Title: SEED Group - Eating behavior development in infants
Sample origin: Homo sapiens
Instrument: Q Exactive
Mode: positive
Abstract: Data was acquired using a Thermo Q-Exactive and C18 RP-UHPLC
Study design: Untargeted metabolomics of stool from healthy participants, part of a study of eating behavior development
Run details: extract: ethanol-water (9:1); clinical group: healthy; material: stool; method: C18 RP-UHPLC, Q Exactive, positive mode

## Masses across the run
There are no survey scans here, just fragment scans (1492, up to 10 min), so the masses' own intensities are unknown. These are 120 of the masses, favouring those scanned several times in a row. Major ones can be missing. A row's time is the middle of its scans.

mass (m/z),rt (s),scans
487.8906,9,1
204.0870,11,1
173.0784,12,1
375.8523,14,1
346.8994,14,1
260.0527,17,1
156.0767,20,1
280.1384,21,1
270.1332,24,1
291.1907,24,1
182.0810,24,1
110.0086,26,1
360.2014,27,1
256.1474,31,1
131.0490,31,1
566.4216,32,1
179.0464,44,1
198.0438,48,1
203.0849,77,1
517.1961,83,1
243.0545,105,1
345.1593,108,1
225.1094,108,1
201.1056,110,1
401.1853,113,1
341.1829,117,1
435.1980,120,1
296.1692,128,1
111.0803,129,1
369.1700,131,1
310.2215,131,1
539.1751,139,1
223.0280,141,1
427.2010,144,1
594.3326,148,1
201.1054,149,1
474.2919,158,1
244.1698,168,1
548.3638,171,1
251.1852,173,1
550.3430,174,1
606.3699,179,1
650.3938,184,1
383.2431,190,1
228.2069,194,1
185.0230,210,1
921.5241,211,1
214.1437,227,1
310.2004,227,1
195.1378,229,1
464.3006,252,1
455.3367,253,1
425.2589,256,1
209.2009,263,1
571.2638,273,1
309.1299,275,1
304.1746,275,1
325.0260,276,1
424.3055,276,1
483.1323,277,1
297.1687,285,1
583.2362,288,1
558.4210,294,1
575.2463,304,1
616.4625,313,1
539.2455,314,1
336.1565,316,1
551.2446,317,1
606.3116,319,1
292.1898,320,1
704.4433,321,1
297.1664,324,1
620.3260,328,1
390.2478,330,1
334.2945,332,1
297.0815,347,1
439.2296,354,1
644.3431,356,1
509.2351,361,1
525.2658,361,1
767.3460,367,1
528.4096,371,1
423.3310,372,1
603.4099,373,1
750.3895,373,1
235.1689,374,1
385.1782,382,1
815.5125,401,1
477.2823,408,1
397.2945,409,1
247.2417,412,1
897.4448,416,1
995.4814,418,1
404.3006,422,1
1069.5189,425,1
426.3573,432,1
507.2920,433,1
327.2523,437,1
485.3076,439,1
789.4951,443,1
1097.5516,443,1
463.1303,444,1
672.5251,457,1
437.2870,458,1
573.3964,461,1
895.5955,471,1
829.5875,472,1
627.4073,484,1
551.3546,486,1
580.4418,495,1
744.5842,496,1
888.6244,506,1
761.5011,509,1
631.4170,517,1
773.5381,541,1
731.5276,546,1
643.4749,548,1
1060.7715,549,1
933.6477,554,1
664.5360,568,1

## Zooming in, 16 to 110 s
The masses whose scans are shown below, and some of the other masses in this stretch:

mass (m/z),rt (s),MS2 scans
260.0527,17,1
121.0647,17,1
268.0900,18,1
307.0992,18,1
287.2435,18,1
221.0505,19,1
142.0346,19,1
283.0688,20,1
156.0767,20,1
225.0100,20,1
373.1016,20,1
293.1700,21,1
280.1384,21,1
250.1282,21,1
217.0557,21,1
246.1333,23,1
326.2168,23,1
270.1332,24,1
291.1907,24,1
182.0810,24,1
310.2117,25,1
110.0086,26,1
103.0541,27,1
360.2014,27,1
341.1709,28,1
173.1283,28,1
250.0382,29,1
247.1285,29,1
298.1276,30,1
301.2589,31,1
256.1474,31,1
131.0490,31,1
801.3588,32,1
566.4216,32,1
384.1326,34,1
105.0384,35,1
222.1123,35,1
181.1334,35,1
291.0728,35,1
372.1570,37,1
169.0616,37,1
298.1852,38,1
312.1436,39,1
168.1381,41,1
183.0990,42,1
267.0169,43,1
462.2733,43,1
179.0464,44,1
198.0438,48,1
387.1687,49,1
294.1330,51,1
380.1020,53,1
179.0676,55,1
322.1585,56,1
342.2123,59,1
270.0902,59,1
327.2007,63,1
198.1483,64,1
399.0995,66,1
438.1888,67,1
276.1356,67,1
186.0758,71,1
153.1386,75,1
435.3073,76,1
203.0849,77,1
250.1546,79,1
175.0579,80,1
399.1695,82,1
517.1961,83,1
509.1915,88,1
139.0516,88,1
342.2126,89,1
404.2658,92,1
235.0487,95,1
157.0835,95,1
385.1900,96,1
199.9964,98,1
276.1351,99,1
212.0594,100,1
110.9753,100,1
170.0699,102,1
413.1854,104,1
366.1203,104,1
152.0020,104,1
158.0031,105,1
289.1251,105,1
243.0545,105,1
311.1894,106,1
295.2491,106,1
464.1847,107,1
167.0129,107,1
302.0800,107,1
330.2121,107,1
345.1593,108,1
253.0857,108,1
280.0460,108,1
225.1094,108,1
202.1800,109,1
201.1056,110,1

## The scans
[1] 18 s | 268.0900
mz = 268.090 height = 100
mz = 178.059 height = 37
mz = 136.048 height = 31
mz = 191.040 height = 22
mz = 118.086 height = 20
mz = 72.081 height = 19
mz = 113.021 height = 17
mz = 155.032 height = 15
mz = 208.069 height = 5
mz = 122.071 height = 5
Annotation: C9H15N3NaO5+; most likely C9H15N3O5 as [M+Na]+. No structure assigned. Estimated probability 0.92.
Chance of each structure for C9H15N3O5 [M+Na]+:
- NC1=NC(=O)N(C2OC(CO)C(O)C2O)CC1: 0.20
- other: 0.80
Annotated peaks:
- m/z 268.090 C9H15N3NaO5+ precursor
- m/z 208.069 C7H11N3NaO3+ (loss of C2H4O2)
- m/z 178.059 C6H9N3NaO2+ (loss of C3H6O3)
- m/z 155.032 C5H8NaO4+
- m/z 136.048 C4H7N3NaO+
- m/z 122.071 C6H8N3+
- m/z 118.086 C5H12NO2+
- m/z 113.021 C3H6NaO3+
- m/z 72.081 C4H10N+

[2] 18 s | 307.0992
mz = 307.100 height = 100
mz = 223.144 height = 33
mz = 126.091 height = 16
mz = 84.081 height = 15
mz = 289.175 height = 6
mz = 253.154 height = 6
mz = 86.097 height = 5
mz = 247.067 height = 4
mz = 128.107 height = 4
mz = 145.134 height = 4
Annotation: Small ions: 86.097 C5H12N+, 84.081 C5H10N+. Often a marker: 86.097 (leucine or isoleucine immonium), 84.081 (lysine or pipecolate immonium); isomers are possible.

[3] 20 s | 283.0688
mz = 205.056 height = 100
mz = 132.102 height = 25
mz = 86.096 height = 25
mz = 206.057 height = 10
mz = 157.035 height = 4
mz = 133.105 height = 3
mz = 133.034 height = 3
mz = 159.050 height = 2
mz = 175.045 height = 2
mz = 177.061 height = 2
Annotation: Small ions: 132.102 C6H14NO2+, 86.096 C5H12N+. Often a marker: 86.096 (leucine or isoleucine immonium); isomers are possible.

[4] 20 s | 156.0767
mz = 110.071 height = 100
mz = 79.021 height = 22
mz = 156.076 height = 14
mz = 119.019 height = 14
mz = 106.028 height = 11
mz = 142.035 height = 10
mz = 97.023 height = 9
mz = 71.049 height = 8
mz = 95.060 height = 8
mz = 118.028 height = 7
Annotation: C6H10N3O2+; most likely C6H9N3O2 as [M+H]+. No structure assigned. Estimated probability 0.90.
Chance of each structure for C6H9N3O2 [M+H]+:
- histidine, NC(Cc1c[nH]cn1)C(=O)O: 0.35
- Cc1ncc(N)n1CC(=O)O (in silico): 0.07
- 3-Imidazolyl-alanine, NC(Cc1ncc[nH]1)C(=O)O: 0.04
- other: 0.54
Annotated peaks:
- m/z 156.076 C6H10N3O2+ precursor
- m/z 110.071 C5H8N3+ (loss of CH2O2)
- m/z 95.060 C5H7N2+ (loss of CH3NO2)
- m/z 71.049 C4H7O+ (loss of C2H3N3O)

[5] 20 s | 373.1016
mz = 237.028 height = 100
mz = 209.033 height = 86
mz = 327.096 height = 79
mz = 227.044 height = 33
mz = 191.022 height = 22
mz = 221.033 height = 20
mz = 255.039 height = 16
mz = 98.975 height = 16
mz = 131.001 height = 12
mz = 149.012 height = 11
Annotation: Mass differences fit CH2O2 to 327.096, C6H10O4 to 227.044.

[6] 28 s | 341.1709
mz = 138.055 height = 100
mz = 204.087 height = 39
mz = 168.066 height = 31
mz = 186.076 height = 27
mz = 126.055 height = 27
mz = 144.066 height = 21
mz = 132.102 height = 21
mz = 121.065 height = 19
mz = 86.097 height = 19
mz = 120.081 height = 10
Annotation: C16H25N2O6+; most likely C16H24N2O6 as [M+H]+. No structure assigned. Estimated probability 0.94.
Chance of each structure for C16H24N2O6 [M+H]+:
- CC(=O)NC1C(Oc2ccc(CCN)cc2)OC(CO)C(O)C1O (in silico): 0.15
- other: 0.85
Annotated peaks:
- m/z 204.087 C8H14NO5+
- m/z 186.076 C8H12NO4+
- m/z 168.066 C8H10NO3+
- m/z 144.066 C6H10NO3+
- m/z 138.055 C7H8NO2+
- m/z 132.102 C6H14NO2+
- m/z 126.055 C6H8NO2+
- m/z 121.065 C8H9O+
- m/z 120.081 C8H10N+
- m/z 86.097 C5H12N+

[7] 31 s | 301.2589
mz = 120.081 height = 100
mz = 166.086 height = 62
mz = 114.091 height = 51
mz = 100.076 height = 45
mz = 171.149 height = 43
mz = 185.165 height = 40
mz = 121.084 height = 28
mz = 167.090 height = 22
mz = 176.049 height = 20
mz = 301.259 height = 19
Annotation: Best ion formula, uncertain: C15H33N4O2+. This scan alone may not settle the call. Estimated probability 0.62.
Annotated peaks:
- m/z 301.259 C15H33N4O2+ precursor
- m/z 185.165 C10H21N2O+
- m/z 171.149 C9H19N2O+
- m/z 120.081 C8H10N+
- m/z 114.091 C6H12NO+
- m/z 100.076 C5H10NO+

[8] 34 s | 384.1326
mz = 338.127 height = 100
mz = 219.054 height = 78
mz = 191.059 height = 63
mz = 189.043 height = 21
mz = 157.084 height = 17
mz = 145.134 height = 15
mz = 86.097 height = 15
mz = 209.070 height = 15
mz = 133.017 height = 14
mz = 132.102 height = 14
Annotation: Mass differences fit CH2O2 to 338.127. Small ions: 145.134 C7H17N2O+, 132.102 C6H14NO2+, 86.097 C5H12N+. Often a marker: 86.097 (leucine or isoleucine immonium); isomers are possible.

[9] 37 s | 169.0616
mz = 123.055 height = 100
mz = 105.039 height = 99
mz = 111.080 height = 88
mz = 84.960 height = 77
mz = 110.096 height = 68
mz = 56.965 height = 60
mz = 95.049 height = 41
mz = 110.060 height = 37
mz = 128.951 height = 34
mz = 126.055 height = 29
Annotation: Mass differences fit HNCO to 126.055, CH2O2 to 123.055. Small ions: 126.055 C6H8NO2+, 123.055 C6H7N2O+, 110.060 C6H8NO+, 95.049 C6H7O+.

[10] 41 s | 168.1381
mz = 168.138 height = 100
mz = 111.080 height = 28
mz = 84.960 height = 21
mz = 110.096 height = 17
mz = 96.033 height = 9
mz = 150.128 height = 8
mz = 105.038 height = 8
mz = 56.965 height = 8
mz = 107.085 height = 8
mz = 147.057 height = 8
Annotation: The ion is C10H18NO+. Another ion of the same compound would help confirm this. Estimated probability 0.94.
Annotated peaks:
- m/z 168.138 C10H18NO+ precursor
- m/z 150.128 C10H16N+ (loss of H2O)
- m/z 111.080 C7H11O+ (loss of C3H7N)
- m/z 110.096 C7H12N+ (loss of C3H6O)
- m/z 107.085 C8H11+ (loss of C2H7NO)

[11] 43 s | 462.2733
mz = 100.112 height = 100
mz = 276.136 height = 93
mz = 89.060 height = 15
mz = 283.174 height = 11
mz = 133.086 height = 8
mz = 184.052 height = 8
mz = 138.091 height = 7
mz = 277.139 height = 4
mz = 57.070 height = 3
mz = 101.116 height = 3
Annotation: Small ions: 138.091 C8H12NO+, 100.112 C6H14N+, 89.060 C4H9O2+.

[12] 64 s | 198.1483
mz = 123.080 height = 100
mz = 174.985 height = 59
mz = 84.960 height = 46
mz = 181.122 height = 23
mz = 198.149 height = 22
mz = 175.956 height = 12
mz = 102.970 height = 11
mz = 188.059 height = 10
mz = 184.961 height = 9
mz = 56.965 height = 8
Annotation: The ion is C11H20NO2+.

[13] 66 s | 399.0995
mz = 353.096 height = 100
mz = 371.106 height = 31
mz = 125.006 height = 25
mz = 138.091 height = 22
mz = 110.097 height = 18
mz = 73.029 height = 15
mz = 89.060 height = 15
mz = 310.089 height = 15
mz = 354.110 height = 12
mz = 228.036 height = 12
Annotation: Small ions: 138.091 C8H12NO+, 110.097 C7H12N+, 89.060 C4H9O2+, 73.029 C3H5O2+. Often a marker: 89.060 (polyethylene glycol unit); isomers are possible. Formula candidates: C20H19N2O5S+ 0.22.

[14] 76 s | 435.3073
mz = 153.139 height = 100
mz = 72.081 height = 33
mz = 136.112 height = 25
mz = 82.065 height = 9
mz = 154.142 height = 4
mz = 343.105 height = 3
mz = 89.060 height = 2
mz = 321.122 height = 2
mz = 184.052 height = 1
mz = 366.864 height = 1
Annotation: Small ions: 153.139 C9H17N2+, 136.112 C9H14N+, 82.065 C5H8N+, 72.081 C4H10N+. Formula candidates: C22H39N6O3+ 0.18.

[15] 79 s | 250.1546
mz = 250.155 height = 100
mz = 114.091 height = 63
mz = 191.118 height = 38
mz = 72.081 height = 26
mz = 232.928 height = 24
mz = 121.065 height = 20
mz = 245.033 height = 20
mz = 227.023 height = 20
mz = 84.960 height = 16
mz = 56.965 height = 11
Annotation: Best ion formula, uncertain: C13H20N3O2+. Estimated probability 0.80.
Annotated peaks:
- m/z 250.155 C13H20N3O2+ precursor
- m/z 191.118 C11H15N2O+ (loss of C2H5NO)
- m/z 121.065 C8H9O+
- m/z 114.091 C6H12NO+
- m/z 72.081 C4H10N+

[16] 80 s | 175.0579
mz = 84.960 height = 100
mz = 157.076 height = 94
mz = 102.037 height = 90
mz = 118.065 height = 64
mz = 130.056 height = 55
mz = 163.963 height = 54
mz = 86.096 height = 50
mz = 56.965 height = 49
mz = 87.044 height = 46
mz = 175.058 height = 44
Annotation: Not annotated.

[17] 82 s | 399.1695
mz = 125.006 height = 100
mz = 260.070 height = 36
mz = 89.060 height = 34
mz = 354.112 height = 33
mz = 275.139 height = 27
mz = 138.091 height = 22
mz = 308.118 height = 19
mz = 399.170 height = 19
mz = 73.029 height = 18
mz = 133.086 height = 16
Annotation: C17H27N4O5S+; most likely C17H26N4O5S as [M+H]+. No structure assigned. Estimated probability 0.94.
Annotated peaks:
- m/z 399.170 C17H27N4O5S+ precursor
- m/z 354.112 C15H20N3O5S+ (loss of C2H7N)
- m/z 308.118 C15H20N2O3S+•
- m/z 275.139 C15H19N2O3+
- m/z 260.070 C9H14N3O4S+
- m/z 138.091 C8H12NO+
- m/z 125.006 C6H5OS+
- m/z 73.029 C3H5O2+

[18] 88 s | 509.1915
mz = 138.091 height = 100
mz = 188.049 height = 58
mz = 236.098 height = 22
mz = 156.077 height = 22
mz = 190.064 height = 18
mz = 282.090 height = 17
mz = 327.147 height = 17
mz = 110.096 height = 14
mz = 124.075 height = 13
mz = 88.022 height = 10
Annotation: Small ions: 156.077 C6H10N3O2+, 138.091 C8H12NO+, 124.075 C7H10NO+, 110.096 C7H12N+.

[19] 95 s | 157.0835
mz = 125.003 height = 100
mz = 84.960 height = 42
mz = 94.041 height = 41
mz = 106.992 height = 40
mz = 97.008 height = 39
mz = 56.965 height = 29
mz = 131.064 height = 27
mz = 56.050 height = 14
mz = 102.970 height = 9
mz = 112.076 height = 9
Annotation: Best ion formula, uncertain: C6H14NaO3+. Possibly formed in the source. Much of the strong signal is not assigned to this ion.

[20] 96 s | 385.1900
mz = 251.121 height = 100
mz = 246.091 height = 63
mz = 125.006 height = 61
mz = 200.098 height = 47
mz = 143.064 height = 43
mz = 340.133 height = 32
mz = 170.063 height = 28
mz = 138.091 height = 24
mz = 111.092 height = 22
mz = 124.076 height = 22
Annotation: Mass differences fit C2H7N to 340.133. Formula candidates: C17H29N4O4S+ 0.60. The first would be C17H28N4O4S as [M+H]+. Under C17H29N4O4S+: fragment formulas: 340.133 C15H22N3O4S+, 251.121 C13H19N2OS+, 246.091 C9H16N3O3S+, 170.063 C8H12NOS+, 143.064 C6H11N2S+, 138.091 C8H12NO+, 125.006 C6H5OS+, 124.076 C7H10NO+, 111.092 C6H11N2+.

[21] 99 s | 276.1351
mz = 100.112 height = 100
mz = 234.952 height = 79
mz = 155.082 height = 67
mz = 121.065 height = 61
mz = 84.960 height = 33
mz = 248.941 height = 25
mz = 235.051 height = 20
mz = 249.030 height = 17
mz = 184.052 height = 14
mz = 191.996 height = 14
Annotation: [M+H]+ of C14H17N3O3; a weak lead is Alanyl-tryptophan, CC(N)C(=O)NC(Cc1c[nH]c2ccccc12)C(=O)O or something close to it. This scan alone may not settle the call. Estimated probability 0.58.
Annotated peaks:
- m/z 184.052 C12H8O2+•
- m/z 155.082 C7H11N2O2+
- m/z 121.065 C8H9O+
- m/z 100.112 C6H14N+

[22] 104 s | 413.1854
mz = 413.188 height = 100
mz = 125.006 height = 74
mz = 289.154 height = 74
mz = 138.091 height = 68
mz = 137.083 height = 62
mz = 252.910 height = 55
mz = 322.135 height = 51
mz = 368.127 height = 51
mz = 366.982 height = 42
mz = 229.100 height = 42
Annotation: Mass differences fit C2H7N to 368.127. Small ions: 138.091 C8H12NO+. Formula candidates: C18H29N4O5S+ 0.09.

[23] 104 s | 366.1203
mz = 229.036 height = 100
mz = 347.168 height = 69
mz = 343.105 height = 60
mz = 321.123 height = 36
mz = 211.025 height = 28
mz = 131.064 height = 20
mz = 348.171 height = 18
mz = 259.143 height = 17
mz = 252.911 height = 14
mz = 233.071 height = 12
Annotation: Not annotated.

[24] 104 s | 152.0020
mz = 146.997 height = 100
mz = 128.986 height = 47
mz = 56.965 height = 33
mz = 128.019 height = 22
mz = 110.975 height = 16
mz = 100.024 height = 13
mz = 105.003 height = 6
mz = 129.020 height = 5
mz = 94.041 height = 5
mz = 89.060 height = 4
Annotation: Reads as metal adduct ion. Estimated probability 0.70.

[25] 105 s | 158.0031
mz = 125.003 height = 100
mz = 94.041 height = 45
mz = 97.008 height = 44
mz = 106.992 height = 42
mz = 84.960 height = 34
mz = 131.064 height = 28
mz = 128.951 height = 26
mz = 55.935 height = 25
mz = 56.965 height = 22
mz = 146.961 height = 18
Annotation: Unknown.

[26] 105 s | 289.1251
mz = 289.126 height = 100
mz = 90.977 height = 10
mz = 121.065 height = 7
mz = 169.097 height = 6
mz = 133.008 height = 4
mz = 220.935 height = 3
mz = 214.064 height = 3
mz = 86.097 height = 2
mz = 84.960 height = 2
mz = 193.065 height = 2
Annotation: Small ions: 121.065 C8H9O+, 86.097 C5H12N+. Often a marker: 86.097 (leucine or isoleucine immonium); isomers are possible.

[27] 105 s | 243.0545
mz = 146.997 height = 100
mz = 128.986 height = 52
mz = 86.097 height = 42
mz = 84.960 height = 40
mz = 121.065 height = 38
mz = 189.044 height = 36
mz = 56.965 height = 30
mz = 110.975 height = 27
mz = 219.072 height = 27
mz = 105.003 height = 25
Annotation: Small ions: 121.065 C8H9O+.

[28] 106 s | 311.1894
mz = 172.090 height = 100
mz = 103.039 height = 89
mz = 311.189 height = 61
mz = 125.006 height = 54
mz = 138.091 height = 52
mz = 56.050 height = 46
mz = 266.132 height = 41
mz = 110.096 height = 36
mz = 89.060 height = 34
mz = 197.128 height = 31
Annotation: Mass differences fit C2H7N to 266.132. Small ions: 138.091 C8H12NO+, 110.096 C7H12N+, 103.039 C4H7O3+, 89.060 C4H9O2+, 56.050 C3H6N+. Often a marker: 89.060 (polyethylene glycol unit); isomers are possible.

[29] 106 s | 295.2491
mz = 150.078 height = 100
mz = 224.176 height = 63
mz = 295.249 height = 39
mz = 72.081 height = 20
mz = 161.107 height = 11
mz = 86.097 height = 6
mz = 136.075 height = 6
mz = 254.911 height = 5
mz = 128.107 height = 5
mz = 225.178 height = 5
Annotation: Small ions: 136.075 C8H10NO+, 128.107 C7H14NO+, 86.097 C5H12N+, 72.081 C4H10N+.

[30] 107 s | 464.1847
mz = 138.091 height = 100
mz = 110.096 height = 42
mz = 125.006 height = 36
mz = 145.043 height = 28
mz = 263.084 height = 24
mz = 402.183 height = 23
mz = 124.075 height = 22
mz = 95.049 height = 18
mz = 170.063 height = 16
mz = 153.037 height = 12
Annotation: Best ion formula, uncertain: C22H30N3O6S+. Estimated probability 0.63.
Annotated peaks:
- m/z 402.183 C21H28N3O3S+ (loss of CH2O3)
- m/z 263.084 C13H15N2O2S+
- m/z 170.063 C8H12NOS+
- m/z 153.037 C8H9OS+
- m/z 145.043 C5H9N2OS+
- m/z 138.091 C8H12NO+
- m/z 125.006 C6H5OS+
- m/z 124.075 C7H10NO+
- m/z 110.096 C7H12N+
- m/z 95.049 C6H7O+

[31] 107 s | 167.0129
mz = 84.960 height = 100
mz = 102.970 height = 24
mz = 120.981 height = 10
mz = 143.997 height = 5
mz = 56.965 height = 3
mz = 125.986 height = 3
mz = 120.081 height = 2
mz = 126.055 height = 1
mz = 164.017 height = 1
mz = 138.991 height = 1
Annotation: Reads as inorganic or metal-containing ion. Estimated probability 0.80.

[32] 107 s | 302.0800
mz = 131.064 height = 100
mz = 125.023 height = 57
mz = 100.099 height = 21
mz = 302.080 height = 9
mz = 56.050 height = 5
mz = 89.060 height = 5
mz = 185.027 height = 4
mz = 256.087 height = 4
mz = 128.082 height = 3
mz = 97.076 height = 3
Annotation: [M+H]+ of C11H15N3O5S, probably CNC(=C[N+](=O)[O-])NCCSCc1ccc(C(=O)O)o1. Estimated probability 0.75. Likely class: Furans.
Chance of each structure for C11H15N3O5S [M+H]+:
- CNC(=C[N+](=O)[O-])NCCSCc1ccc(C(=O)O)o1: 0.75
- other: 0.25
Annotated peaks:
- m/z 302.080 C11H16N3O5S+ precursor
- m/z 131.064 C5H11N2S+
- m/z 125.023 C6H5O3+ (piece *Cc1ccc(C(=O)O)o1)
- m/z 89.060 C4H9O2+
- m/z 56.050 C3H6N+

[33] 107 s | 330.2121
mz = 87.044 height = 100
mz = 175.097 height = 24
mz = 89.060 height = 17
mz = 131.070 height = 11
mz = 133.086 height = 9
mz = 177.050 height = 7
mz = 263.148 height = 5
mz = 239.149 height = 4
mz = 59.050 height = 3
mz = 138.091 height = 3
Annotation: C13H32NO8+; most likely C13H28O8 as [M+NH4]+. No structure assigned. Estimated probability 0.79.
Chance of each structure for C13H28O8 [M+NH4]+:
- OCCOCCOCCOCCOCCOCC(O)CO: 0.06
- COC(O)COCCOCCOCCOCCOCCO: 0.05
- other: 0.89
Annotated peaks:
- m/z 263.148 C12H23O6+
- m/z 239.149 C10H23O6+ (loss of C3H9NO2)
- m/z 175.097 C8H15O4+
- m/z 131.070 C6H11O3+
- m/z 89.060 C4H9O2+
- m/z 87.044 C4H7O2+

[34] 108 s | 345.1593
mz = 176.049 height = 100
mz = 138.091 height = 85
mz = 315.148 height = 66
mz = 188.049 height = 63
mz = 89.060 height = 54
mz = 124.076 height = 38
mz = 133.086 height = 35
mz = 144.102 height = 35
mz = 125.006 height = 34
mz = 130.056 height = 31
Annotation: Mass differences fit CH2O to 315.148. Small ions: 144.102 C7H14NO2+, 138.091 C8H12NO+, 124.076 C7H10NO+, 89.060 C4H9O2+. Often a marker: 89.060 (polyethylene glycol unit); isomers are possible. Formula candidates: C14H25N4O4S+ 0.19.

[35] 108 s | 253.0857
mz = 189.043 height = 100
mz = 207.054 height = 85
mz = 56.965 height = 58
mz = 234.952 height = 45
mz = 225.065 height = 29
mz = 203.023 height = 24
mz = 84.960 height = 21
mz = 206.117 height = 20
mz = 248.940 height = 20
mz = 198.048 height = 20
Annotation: Probably not a sample metabolite as such: calcium adduct ion, CaC10H17N2O3+. Estimated probability 0.61.

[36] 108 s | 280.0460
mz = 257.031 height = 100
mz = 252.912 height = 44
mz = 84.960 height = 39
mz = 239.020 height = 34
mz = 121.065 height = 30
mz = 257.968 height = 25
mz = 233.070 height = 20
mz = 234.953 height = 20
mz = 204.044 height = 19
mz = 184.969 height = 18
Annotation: Small ions: 121.065 C8H9O+.

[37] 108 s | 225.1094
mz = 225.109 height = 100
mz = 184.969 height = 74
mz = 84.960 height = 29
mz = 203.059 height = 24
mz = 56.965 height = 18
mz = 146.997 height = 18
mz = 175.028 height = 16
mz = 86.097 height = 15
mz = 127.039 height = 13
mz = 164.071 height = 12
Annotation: Small ions: 86.097 C5H12N+. Often a marker: 86.097 (leucine or isoleucine immonium); isomers are possible.

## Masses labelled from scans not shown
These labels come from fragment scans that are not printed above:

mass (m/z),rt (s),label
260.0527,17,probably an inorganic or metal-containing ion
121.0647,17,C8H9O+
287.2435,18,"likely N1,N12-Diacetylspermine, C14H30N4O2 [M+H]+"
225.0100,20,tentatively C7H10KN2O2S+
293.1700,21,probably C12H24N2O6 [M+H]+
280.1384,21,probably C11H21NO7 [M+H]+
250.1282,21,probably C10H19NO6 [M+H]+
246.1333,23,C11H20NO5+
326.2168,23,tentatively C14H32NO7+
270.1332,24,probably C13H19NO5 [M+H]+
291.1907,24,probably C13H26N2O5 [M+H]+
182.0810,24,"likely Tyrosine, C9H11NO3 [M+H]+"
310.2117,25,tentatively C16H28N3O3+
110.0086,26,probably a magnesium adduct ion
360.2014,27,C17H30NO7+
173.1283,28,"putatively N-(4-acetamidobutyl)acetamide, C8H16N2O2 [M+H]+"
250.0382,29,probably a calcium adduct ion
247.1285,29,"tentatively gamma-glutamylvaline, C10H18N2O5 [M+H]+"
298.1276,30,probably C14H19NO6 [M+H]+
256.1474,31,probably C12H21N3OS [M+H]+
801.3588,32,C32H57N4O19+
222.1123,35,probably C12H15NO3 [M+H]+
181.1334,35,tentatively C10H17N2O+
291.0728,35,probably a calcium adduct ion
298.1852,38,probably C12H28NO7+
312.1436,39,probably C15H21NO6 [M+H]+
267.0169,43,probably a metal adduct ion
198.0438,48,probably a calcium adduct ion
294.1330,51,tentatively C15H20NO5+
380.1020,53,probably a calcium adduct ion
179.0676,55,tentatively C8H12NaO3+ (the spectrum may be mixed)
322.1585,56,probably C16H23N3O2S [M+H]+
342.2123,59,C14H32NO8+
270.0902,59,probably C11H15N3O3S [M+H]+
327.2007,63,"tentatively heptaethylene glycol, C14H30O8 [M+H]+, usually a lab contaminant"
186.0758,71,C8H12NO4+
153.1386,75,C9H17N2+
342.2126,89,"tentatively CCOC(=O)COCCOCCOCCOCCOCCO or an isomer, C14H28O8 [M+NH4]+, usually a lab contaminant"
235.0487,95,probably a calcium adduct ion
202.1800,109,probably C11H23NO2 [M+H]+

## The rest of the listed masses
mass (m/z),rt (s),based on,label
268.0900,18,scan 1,probably C9H15N3O5 [M+Na]+
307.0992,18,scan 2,unassigned
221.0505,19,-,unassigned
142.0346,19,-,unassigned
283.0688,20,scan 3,unassigned
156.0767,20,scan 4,probably C6H9N3O2 [M+H]+
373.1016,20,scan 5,unassigned
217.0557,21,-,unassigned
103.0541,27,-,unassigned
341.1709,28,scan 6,probably C16H24N2O6 [M+H]+
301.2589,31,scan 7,tentatively C15H33N4O2+
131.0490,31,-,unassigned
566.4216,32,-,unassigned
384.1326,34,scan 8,unassigned
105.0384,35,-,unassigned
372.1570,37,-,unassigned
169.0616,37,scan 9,unassigned
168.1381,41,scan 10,probably C10H18NO+
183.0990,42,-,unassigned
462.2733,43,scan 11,unassigned
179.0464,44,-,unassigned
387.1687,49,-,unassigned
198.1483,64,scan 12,probably C11H20NO2+
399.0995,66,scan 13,unassigned
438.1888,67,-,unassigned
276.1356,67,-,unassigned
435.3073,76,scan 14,unassigned
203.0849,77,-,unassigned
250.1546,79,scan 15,tentatively C13H20N3O2+
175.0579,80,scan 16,unassigned
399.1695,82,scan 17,probably C17H26N4O5S [M+H]+
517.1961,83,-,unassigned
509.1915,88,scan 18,unassigned
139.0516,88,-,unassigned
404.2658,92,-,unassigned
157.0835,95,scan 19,tentatively C6H14NaO3+ (the spectrum may be mixed)
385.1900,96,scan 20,unassigned
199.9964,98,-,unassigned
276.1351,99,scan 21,"tentatively Alanyl-tryptophan or an isomer, C14H17N3O3 [M+H]+"
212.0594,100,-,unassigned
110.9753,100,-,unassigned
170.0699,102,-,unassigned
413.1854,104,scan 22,unassigned
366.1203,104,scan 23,unassigned
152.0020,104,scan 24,probably a metal adduct ion
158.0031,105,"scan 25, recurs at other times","unassigned (perhaps background, or a peak's tail)"
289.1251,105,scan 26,unassigned
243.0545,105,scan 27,unassigned
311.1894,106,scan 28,unassigned
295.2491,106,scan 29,unassigned
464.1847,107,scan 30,tentatively C22H30N3O6S+
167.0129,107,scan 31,probably an inorganic or metal-containing ion
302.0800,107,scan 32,"likely CNC(=C[N+](=O)[O-])NCCSCc1ccc(C(=O)O)o1, C11H15N3O5S [M+H]+"
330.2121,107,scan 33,probably C13H28O8 [M+NH4]+
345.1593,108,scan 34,unassigned
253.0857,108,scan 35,probably a calcium adduct ion
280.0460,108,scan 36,unassigned
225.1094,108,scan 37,unassigned
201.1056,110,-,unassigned